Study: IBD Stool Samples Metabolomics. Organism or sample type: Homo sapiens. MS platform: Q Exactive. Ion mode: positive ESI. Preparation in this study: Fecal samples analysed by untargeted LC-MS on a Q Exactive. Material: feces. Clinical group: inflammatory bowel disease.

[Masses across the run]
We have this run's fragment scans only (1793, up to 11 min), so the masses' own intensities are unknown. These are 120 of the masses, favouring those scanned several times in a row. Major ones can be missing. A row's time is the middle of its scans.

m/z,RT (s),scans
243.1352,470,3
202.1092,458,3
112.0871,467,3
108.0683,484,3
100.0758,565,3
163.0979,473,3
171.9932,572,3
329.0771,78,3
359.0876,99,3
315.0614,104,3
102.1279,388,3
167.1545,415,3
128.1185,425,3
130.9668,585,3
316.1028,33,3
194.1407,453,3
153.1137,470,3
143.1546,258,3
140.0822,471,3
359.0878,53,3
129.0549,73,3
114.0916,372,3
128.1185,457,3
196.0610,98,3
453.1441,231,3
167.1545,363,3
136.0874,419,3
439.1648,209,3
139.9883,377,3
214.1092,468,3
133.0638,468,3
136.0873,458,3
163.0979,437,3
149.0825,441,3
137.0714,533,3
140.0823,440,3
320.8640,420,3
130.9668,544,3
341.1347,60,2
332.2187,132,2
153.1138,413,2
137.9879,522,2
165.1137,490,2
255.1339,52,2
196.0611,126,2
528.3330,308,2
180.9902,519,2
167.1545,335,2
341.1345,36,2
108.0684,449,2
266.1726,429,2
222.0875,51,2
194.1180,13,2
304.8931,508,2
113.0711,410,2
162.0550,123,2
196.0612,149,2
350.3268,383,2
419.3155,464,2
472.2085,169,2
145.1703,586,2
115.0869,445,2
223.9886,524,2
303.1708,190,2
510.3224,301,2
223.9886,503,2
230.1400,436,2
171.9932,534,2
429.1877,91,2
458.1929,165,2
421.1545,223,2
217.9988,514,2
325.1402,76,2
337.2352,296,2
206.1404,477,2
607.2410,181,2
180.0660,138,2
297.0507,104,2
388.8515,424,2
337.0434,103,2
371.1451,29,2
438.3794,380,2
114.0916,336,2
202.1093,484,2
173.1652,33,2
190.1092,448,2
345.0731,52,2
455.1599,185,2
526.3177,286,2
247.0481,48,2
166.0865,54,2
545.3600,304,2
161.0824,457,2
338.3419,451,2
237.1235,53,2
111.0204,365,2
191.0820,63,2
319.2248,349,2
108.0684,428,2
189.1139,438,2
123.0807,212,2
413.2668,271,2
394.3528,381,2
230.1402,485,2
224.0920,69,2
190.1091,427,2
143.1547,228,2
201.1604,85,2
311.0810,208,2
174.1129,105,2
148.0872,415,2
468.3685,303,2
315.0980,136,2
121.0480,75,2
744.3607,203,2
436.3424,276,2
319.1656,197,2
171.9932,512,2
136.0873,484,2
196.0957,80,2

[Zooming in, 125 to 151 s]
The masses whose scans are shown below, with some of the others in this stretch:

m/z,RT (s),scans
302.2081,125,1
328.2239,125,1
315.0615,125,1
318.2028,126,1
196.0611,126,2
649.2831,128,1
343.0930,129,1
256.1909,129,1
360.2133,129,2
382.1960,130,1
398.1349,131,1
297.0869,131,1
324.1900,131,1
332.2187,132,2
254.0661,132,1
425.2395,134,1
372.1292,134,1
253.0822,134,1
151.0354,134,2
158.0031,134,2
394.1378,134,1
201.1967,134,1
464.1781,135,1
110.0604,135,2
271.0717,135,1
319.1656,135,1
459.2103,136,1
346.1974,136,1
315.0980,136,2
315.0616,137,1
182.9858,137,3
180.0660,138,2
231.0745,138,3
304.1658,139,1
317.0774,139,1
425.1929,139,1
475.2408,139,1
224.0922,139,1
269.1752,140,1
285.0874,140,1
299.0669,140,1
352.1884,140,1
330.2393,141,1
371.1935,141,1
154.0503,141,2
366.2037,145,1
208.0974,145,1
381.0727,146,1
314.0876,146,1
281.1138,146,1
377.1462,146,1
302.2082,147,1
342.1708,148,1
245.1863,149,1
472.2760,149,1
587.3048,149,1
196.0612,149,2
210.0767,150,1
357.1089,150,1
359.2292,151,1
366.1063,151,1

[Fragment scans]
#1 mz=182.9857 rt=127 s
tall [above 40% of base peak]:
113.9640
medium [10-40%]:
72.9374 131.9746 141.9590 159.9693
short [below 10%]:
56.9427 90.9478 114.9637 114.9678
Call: Reads as inorganic or metal-containing ion.

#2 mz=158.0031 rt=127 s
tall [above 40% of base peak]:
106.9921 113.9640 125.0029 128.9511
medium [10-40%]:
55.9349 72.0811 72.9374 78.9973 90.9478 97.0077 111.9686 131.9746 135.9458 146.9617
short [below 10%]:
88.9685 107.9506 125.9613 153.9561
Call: Probably not a sample metabolite as such: iron adduct ion, FeC5H10O2+. A better scan would help confirm this.

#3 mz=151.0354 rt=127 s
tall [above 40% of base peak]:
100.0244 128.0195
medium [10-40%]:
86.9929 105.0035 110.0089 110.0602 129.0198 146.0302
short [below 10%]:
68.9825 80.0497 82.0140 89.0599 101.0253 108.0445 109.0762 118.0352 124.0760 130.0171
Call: Probably not a sample metabolite as such: magnesium adduct ion, MgC5H7N2O2+. A better scan would help confirm this.

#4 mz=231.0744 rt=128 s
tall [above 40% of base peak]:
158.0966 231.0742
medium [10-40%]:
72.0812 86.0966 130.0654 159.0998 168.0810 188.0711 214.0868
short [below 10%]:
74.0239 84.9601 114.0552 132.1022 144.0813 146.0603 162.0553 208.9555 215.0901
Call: Low-mass fragments fit 130.0654 C9H8N+, 74.0239 C2H4NO2+, 72.0812 C4H10N+. Commonly read as 130.0654 (indole methylene), though other structures fit. No confident formula. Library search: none.

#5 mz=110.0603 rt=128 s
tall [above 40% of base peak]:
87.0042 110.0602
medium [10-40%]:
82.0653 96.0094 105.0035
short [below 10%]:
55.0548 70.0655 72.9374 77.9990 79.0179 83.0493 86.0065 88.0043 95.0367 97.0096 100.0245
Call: The ion is C6H8NO+. A better scan would help confirm this. Some main peaks are unassigned, so the spectrum may be mixed.

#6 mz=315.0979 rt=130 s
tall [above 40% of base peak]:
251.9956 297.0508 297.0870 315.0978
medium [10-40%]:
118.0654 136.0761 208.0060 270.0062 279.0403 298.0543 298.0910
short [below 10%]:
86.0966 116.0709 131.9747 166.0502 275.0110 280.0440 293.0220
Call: Best ion formula, uncertain: C16H15N2O5+. This ion alone may not settle the call. Some main peaks are unassigned, so the spectrum may be mixed.

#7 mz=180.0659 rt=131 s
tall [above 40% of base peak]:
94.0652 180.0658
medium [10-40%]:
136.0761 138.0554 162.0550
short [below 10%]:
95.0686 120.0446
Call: Level 2: 4-Acetamidobenzoic acid | C9H9NO3 | [M+H]+ | c1(NC(C)=O)ccc(C(=O)O)cc1.
Peak assignments: m/z 94.0652 C6H8N+ (C3H2O3 lost); m/z 120.0446 C7H6NO+ (C2H4O2 lost); m/z 136.0761 C8H10NO+ (CO2 lost); m/z 138.0554 C7H8NO2+ (C2H2O lost); m/z 162.0550 C9H8NO2+ (H2O lost); m/z 180.0658 C9H10NO3+ precursor

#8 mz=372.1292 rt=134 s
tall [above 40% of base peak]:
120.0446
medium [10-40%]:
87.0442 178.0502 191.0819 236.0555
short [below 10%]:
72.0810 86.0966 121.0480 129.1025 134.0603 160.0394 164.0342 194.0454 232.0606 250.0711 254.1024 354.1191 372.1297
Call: Likely formula C16H21NO9 ([M+H]+, ion C16H22NO9+).
Peak assignments: m/z 72.0810 C4H10N+; m/z 86.0966 C5H12N+; m/z 87.0442 C4H7O2+; m/z 120.0446 C7H6NO+; m/z 134.0603 C8H8NO+; m/z 160.0394 C9H6NO2+; m/z 164.0342 C8H6NO3+; m/z 178.0502 C9H8NO3+; m/z 194.0454 C9H8NO4+; m/z 236.0555 C11H10NO5+; m/z 250.0711 C12H12NO5+; m/z 254.1024 C12H16NO5+; m/z 354.1191 C16H20NO8+ (H2O lost); m/z 372.1297 C16H22NO9+ precursor

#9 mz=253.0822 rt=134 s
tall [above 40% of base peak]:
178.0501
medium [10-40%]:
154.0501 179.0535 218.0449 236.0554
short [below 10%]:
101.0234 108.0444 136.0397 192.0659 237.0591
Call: Likely formula C11H12N2O5 ([M+H]+, ion C11H13N2O5+).
Peak assignments: m/z 101.0234 C4H5O3+; m/z 136.0397 C7H6NO2+; m/z 154.0501 C7H8NO3+ (C4H5NO2 lost); m/z 178.0501 C9H8NO3+ (C2H5NO2 lost); m/z 218.0449 C11H8NO4+ (H2O + NH3 lost); m/z 236.0554 C11H10NO5+ (NH3 lost)

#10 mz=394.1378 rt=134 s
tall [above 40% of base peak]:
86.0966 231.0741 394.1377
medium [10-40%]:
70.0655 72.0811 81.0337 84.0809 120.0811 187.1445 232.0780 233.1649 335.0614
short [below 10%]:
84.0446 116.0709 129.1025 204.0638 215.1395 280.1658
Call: Low-mass fragments fit 129.1025 C6H13N2O+, 120.0811 C8H10N+, 116.0709 C5H10NO2+, 86.0966 C5H12N+, 84.0809 C5H10N+, 84.0446 C4H6NO+, 81.0337 C5H5O+, 72.0811 C4H10N+, 70.0655 C4H8N+. Commonly read as 120.0811 (phenylalanine immonium), 86.0966 (leucine or isoleucine immonium), 70.0655 (proline immonium), though other structures fit. Formula candidates: C14H25N3O8P+, score 0.12. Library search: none.

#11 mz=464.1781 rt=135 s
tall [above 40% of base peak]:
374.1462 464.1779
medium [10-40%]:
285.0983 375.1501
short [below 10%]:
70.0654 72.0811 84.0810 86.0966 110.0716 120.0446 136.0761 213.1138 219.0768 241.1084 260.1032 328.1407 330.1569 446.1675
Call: Best ion formula, uncertain: C23H27N3NaO6+. This ion alone may not settle the call.
Peak assignments: m/z 70.0654 C4H8N+; m/z 72.0811 C4H10N+; m/z 84.0810 C5H10N+; m/z 86.0966 C5H12N+; m/z 110.0716 C5H8N3+; m/z 120.0446 C7H6NO+; m/z 136.0761 C8H10NO+; m/z 219.0768 C11H11N2O3+; m/z 241.1084 C12H17O5+; m/z 260.1032 C13H14N3O3+; m/z 285.0983 C14H16NNaO4+•; m/z 330.1569 C19H21N3NaO+; m/z 446.1675 C23H25N3NaO5+ (H2O lost); m/z 464.1779 C23H27N3NaO6+ precursor

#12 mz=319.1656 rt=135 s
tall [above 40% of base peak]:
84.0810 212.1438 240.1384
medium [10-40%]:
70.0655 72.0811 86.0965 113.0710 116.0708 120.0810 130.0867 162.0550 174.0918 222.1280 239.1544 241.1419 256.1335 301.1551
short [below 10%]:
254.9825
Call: Likely formula C17H22N2O4 ([M+H]+, ion C17H23N2O4+).
Peak assignments: m/z 70.0655 C4H8N+; m/z 72.0811 C4H10N+; m/z 84.0810 C5H10N+; m/z 86.0965 C5H12N+; m/z 113.0710 C5H9N2O+; m/z 116.0708 C5H10NO2+; m/z 120.0810 C8H10N+; m/z 130.0867 C6H12NO2+; m/z 162.0550 C9H8NO2+; m/z 174.0918 C11H12NO+; m/z 212.1438 C15H18N+; m/z 222.1280 C16H16N+; m/z 239.1544 C16H19N2+ (CH4O4 lost); m/z 240.1384 C16H18NO+ (CH5NO3 lost); m/z 256.1335 C16H18NO2+ (CH5NO2 lost); m/z 301.1551 C17H21N2O3+ (H2O lost)

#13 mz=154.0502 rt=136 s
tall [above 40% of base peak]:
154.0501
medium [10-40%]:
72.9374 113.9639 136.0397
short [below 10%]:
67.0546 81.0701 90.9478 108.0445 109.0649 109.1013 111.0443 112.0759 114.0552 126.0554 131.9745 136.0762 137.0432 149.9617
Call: The ion is C7H8NO3+. Possibly formed in the source.

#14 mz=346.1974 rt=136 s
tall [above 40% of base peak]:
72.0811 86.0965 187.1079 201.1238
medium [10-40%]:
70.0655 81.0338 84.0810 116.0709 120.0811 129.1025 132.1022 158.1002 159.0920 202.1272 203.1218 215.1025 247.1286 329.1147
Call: Likely formula C15H27N3O6 ([M+H]+, ion C15H28N3O6+).
Peak assignments: m/z 70.0655 C4H8N+; m/z 72.0811 C4H10N+; m/z 81.0338 C5H5O+; m/z 84.0810 C5H10N+; m/z 86.0965 C5H12N+; m/z 116.0709 C5H10NO2+; m/z 120.0811 C8H10N+; m/z 129.1025 C6H13N2O+; m/z 132.1022 C6H14NO2+; m/z 159.0920 C10H11N2+; m/z 187.1079 C8H15N2O3+; m/z 201.1238 C9H17N2O3+; m/z 215.1025 C9H15N2O4+; m/z 247.1286 C10H19N2O5+ (C5H9NO lost)

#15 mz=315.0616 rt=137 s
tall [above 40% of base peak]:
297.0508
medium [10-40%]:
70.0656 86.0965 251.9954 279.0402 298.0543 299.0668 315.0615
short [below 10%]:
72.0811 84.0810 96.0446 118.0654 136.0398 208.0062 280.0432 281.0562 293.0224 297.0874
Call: Likely formula C15H10N2O6 ([M+H]+, ion C15H11N2O6+). A better scan would help confirm this.
Peak assignments: m/z 96.0446 C5H6NO+; m/z 136.0398 C7H6NO2+; m/z 297.0508 C15H9N2O5+ (H2O lost); m/z 315.0615 C15H11N2O6+ precursor

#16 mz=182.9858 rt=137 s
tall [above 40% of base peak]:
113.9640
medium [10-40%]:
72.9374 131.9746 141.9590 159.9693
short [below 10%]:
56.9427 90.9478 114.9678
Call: Reads as inorganic or metal-containing ion.

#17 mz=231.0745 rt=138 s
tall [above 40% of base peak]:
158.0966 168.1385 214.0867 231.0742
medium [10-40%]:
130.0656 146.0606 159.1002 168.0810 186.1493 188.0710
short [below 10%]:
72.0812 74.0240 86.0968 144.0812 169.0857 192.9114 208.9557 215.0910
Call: Low-mass fragments fit 130.0656 C9H8N+, 74.0240 C2H4NO2+, 72.0812 C4H10N+. Commonly read as 130.0656 (indole methylene), though other structures fit. No confident formula. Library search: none.

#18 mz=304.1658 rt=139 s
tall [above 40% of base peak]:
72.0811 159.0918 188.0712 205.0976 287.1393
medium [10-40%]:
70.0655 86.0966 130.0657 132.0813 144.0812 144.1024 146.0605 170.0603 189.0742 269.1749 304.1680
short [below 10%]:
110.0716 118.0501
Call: C16H21N3O3, [M+H]+: Val-trp or an isomer (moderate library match). CC(C)C(N)C(=O)NC(Cc1c[nH]c2ccccc12)C(=O)O.
Peak assignments: m/z 70.0655 C4H8N+; m/z 72.0811 C4H10N+; m/z 86.0966 C5H12N+; m/z 110.0716 C5H8N3+; m/z 130.0657 C9H8N+; m/z 132.0813 C9H10N+; m/z 144.0812 C10H10N+; m/z 144.1024 C7H14NO2+; m/z 146.0605 C9H8NO+; m/z 159.0918 C10H11N2+; m/z 170.0603 C11H8NO+; m/z 188.0712 C11H10NO2+; m/z 205.0976 C11H13N2O2+ (C5H9NO lost); m/z 287.1393 C16H19N2O3+ (NH3 lost); m/z 304.1680 C16H22N3O3+ precursor

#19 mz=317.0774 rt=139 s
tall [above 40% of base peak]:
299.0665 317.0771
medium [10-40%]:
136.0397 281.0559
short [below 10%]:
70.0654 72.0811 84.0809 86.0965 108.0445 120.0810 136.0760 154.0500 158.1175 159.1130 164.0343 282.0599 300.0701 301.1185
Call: Likely formula C15H12N2O6 ([M+H]+, ion C15H13N2O6+). Likely class: Benzene and substituted derivatives.
Peak assignments: m/z 108.0445 C6H6NO+; m/z 136.0397 C7H6NO2+; m/z 164.0343 C8H6NO3+; m/z 281.0559 C15H9N2O4+ (2 H2O lost); m/z 299.0665 C15H11N2O5+ (H2O lost); m/z 317.0771 C15H13N2O6+ precursor

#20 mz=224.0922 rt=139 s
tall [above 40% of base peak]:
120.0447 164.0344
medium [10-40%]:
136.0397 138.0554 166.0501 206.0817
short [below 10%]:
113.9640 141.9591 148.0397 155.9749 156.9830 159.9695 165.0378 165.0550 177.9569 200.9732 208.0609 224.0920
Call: Likely formula C11H13NO4 ([M+H]+, ion C11H14NO4+).
Peak assignments: m/z 120.0447 C7H6NO+; m/z 136.0397 C7H6NO2+ (C4H8O2 lost); m/z 138.0554 C7H8NO2+ (C4H6O2 lost); m/z 148.0397 C8H6NO2+ (C3H8O2 lost); m/z 164.0344 C8H6NO3+ (C3H8O lost); m/z 165.0550 C9H9O3+ (C2H5NO lost); m/z 166.0501 C8H8NO3+ (C3H6O lost); m/z 206.0817 C11H12NO3+ (H2O lost); m/z 208.0609 C10H10NO4+ (CH4 lost); m/z 224.0920 C11H14NO4+ precursor

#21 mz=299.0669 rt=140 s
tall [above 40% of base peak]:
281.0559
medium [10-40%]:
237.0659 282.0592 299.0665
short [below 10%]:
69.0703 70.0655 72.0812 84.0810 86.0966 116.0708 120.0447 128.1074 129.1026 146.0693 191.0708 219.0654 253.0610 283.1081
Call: Elutes with scan 19, and together they fit one molecule, C15H12N2O6, as [M+H]+ there and [M+H-H2O]+ here. That would make the ion C15H11N2O5+.
Peak assignments: m/z 120.0447 C7H6NO+; m/z 237.0659 C14H9N2O2+ (CH2O3 lost); m/z 253.0610 C14H9N2O3+ (CH2O2 lost); m/z 281.0559 C15H9N2O4+ (H2O lost); m/z 299.0665 C15H11N2O5+ precursor

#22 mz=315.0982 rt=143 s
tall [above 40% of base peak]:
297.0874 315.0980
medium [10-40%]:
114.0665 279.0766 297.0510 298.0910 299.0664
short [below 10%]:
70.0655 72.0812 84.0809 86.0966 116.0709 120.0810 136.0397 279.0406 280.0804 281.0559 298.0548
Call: Likely formula C16H14N2O5 ([M+H]+, ion C16H15N2O5+).
Peak assignments: m/z 70.0655 C4H8N+; m/z 136.0397 C7H6NO2+; m/z 279.0766 C16H11N2O3+ (2 H2O lost); m/z 281.0559 C15H9N2O4+; m/z 297.0874 C16H13N2O4+ (H2O lost); m/z 299.0664 C15H11N2O5+ (CH4 lost); m/z 315.0980 C16H15N2O5+ precursor

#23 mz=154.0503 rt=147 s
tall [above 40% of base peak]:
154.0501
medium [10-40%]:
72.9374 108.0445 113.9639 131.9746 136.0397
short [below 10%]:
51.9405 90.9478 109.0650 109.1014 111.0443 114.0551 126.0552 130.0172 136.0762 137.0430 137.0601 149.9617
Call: Likely formula C7H7NO3 ([M+H]+, ion C7H8NO3+).

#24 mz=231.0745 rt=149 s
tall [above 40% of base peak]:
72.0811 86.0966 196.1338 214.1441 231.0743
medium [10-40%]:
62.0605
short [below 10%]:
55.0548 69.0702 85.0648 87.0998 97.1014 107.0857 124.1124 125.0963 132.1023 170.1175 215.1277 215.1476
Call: The ion is C10H12N2NaO3+. This ion alone may not settle the call.

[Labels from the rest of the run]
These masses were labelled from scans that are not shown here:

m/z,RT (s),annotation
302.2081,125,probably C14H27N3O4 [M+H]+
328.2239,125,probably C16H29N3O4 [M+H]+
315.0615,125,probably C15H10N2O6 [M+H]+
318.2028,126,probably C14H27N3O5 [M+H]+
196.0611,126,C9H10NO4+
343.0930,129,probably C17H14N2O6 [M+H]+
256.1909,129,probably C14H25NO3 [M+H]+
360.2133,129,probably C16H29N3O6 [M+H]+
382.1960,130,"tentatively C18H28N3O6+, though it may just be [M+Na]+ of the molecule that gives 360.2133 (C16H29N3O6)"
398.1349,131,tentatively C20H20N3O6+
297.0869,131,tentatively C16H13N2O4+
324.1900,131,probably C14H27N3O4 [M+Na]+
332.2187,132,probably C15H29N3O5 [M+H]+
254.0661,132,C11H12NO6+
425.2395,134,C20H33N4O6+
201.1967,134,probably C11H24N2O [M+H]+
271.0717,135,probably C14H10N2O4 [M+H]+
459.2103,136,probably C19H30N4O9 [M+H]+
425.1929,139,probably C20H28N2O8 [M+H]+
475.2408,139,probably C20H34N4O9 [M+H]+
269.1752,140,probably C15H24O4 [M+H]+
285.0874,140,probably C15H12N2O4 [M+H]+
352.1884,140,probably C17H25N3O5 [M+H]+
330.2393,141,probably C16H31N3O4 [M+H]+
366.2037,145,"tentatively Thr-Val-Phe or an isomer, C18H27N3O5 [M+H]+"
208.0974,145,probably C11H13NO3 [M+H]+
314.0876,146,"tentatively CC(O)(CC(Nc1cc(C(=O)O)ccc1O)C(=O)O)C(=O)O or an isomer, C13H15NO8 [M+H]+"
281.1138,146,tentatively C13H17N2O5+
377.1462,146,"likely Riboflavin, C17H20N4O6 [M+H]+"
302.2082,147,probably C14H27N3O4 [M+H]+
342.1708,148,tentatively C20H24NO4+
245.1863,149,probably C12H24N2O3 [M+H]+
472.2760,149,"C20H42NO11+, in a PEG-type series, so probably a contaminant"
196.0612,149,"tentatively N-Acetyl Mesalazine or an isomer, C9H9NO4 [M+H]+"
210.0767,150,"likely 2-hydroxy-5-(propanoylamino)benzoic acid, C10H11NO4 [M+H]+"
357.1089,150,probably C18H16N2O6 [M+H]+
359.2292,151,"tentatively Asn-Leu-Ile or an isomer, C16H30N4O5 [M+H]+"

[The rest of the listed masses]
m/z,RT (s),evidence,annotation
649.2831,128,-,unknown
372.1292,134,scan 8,probably C16H21NO9 [M+H]+
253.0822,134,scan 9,probably C11H12N2O5 [M+H]+
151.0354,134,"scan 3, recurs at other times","probably a magnesium adduct ion (perhaps background, or a peak's tail)"
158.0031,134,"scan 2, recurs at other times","probably an iron adduct ion (perhaps background, or a peak's tail)"
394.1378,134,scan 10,unknown
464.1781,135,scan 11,tentatively C23H27N3NaO6+
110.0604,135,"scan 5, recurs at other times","probably C6H8NO+ (the spectrum may be mixed) (perhaps background, or a peak's tail)"
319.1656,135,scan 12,probably C17H22N2O4 [M+H]+
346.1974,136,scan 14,probably C15H27N3O6 [M+H]+
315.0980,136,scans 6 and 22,probably C16H14N2O5 [M+H]+
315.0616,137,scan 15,probably C15H10N2O6 [M+H]+
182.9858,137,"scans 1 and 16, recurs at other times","probably an inorganic or metal-containing ion (perhaps background, or a peak's tail)"
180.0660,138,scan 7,"putatively 4-Acetamidobenzoic acid, C9H9NO3 [M+H]+"
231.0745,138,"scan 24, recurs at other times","probably C10H12N2NaO3+ (perhaps background, or a peak's tail)"
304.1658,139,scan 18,"tentatively Val-trp or an isomer, C16H21N3O3 [M+H]+"
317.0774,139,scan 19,probably C15H12N2O6 [M+H]+
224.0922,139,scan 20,probably C11H13NO4 [M+H]+
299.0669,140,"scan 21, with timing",probably [M+H-H2O]+ of the molecule that gives 317.0774 (C15H12N2O6)
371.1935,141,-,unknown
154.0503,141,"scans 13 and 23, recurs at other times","probably C7H7NO3 [M+H]+ (perhaps background, or a peak's tail)"
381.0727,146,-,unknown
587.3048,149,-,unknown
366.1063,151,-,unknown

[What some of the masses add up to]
- At 139 s, 2 masses probably come from one molecule, C15H12N2O6: 317.0774 [M+H]+ and 299.0669 [M+H-H2O]+.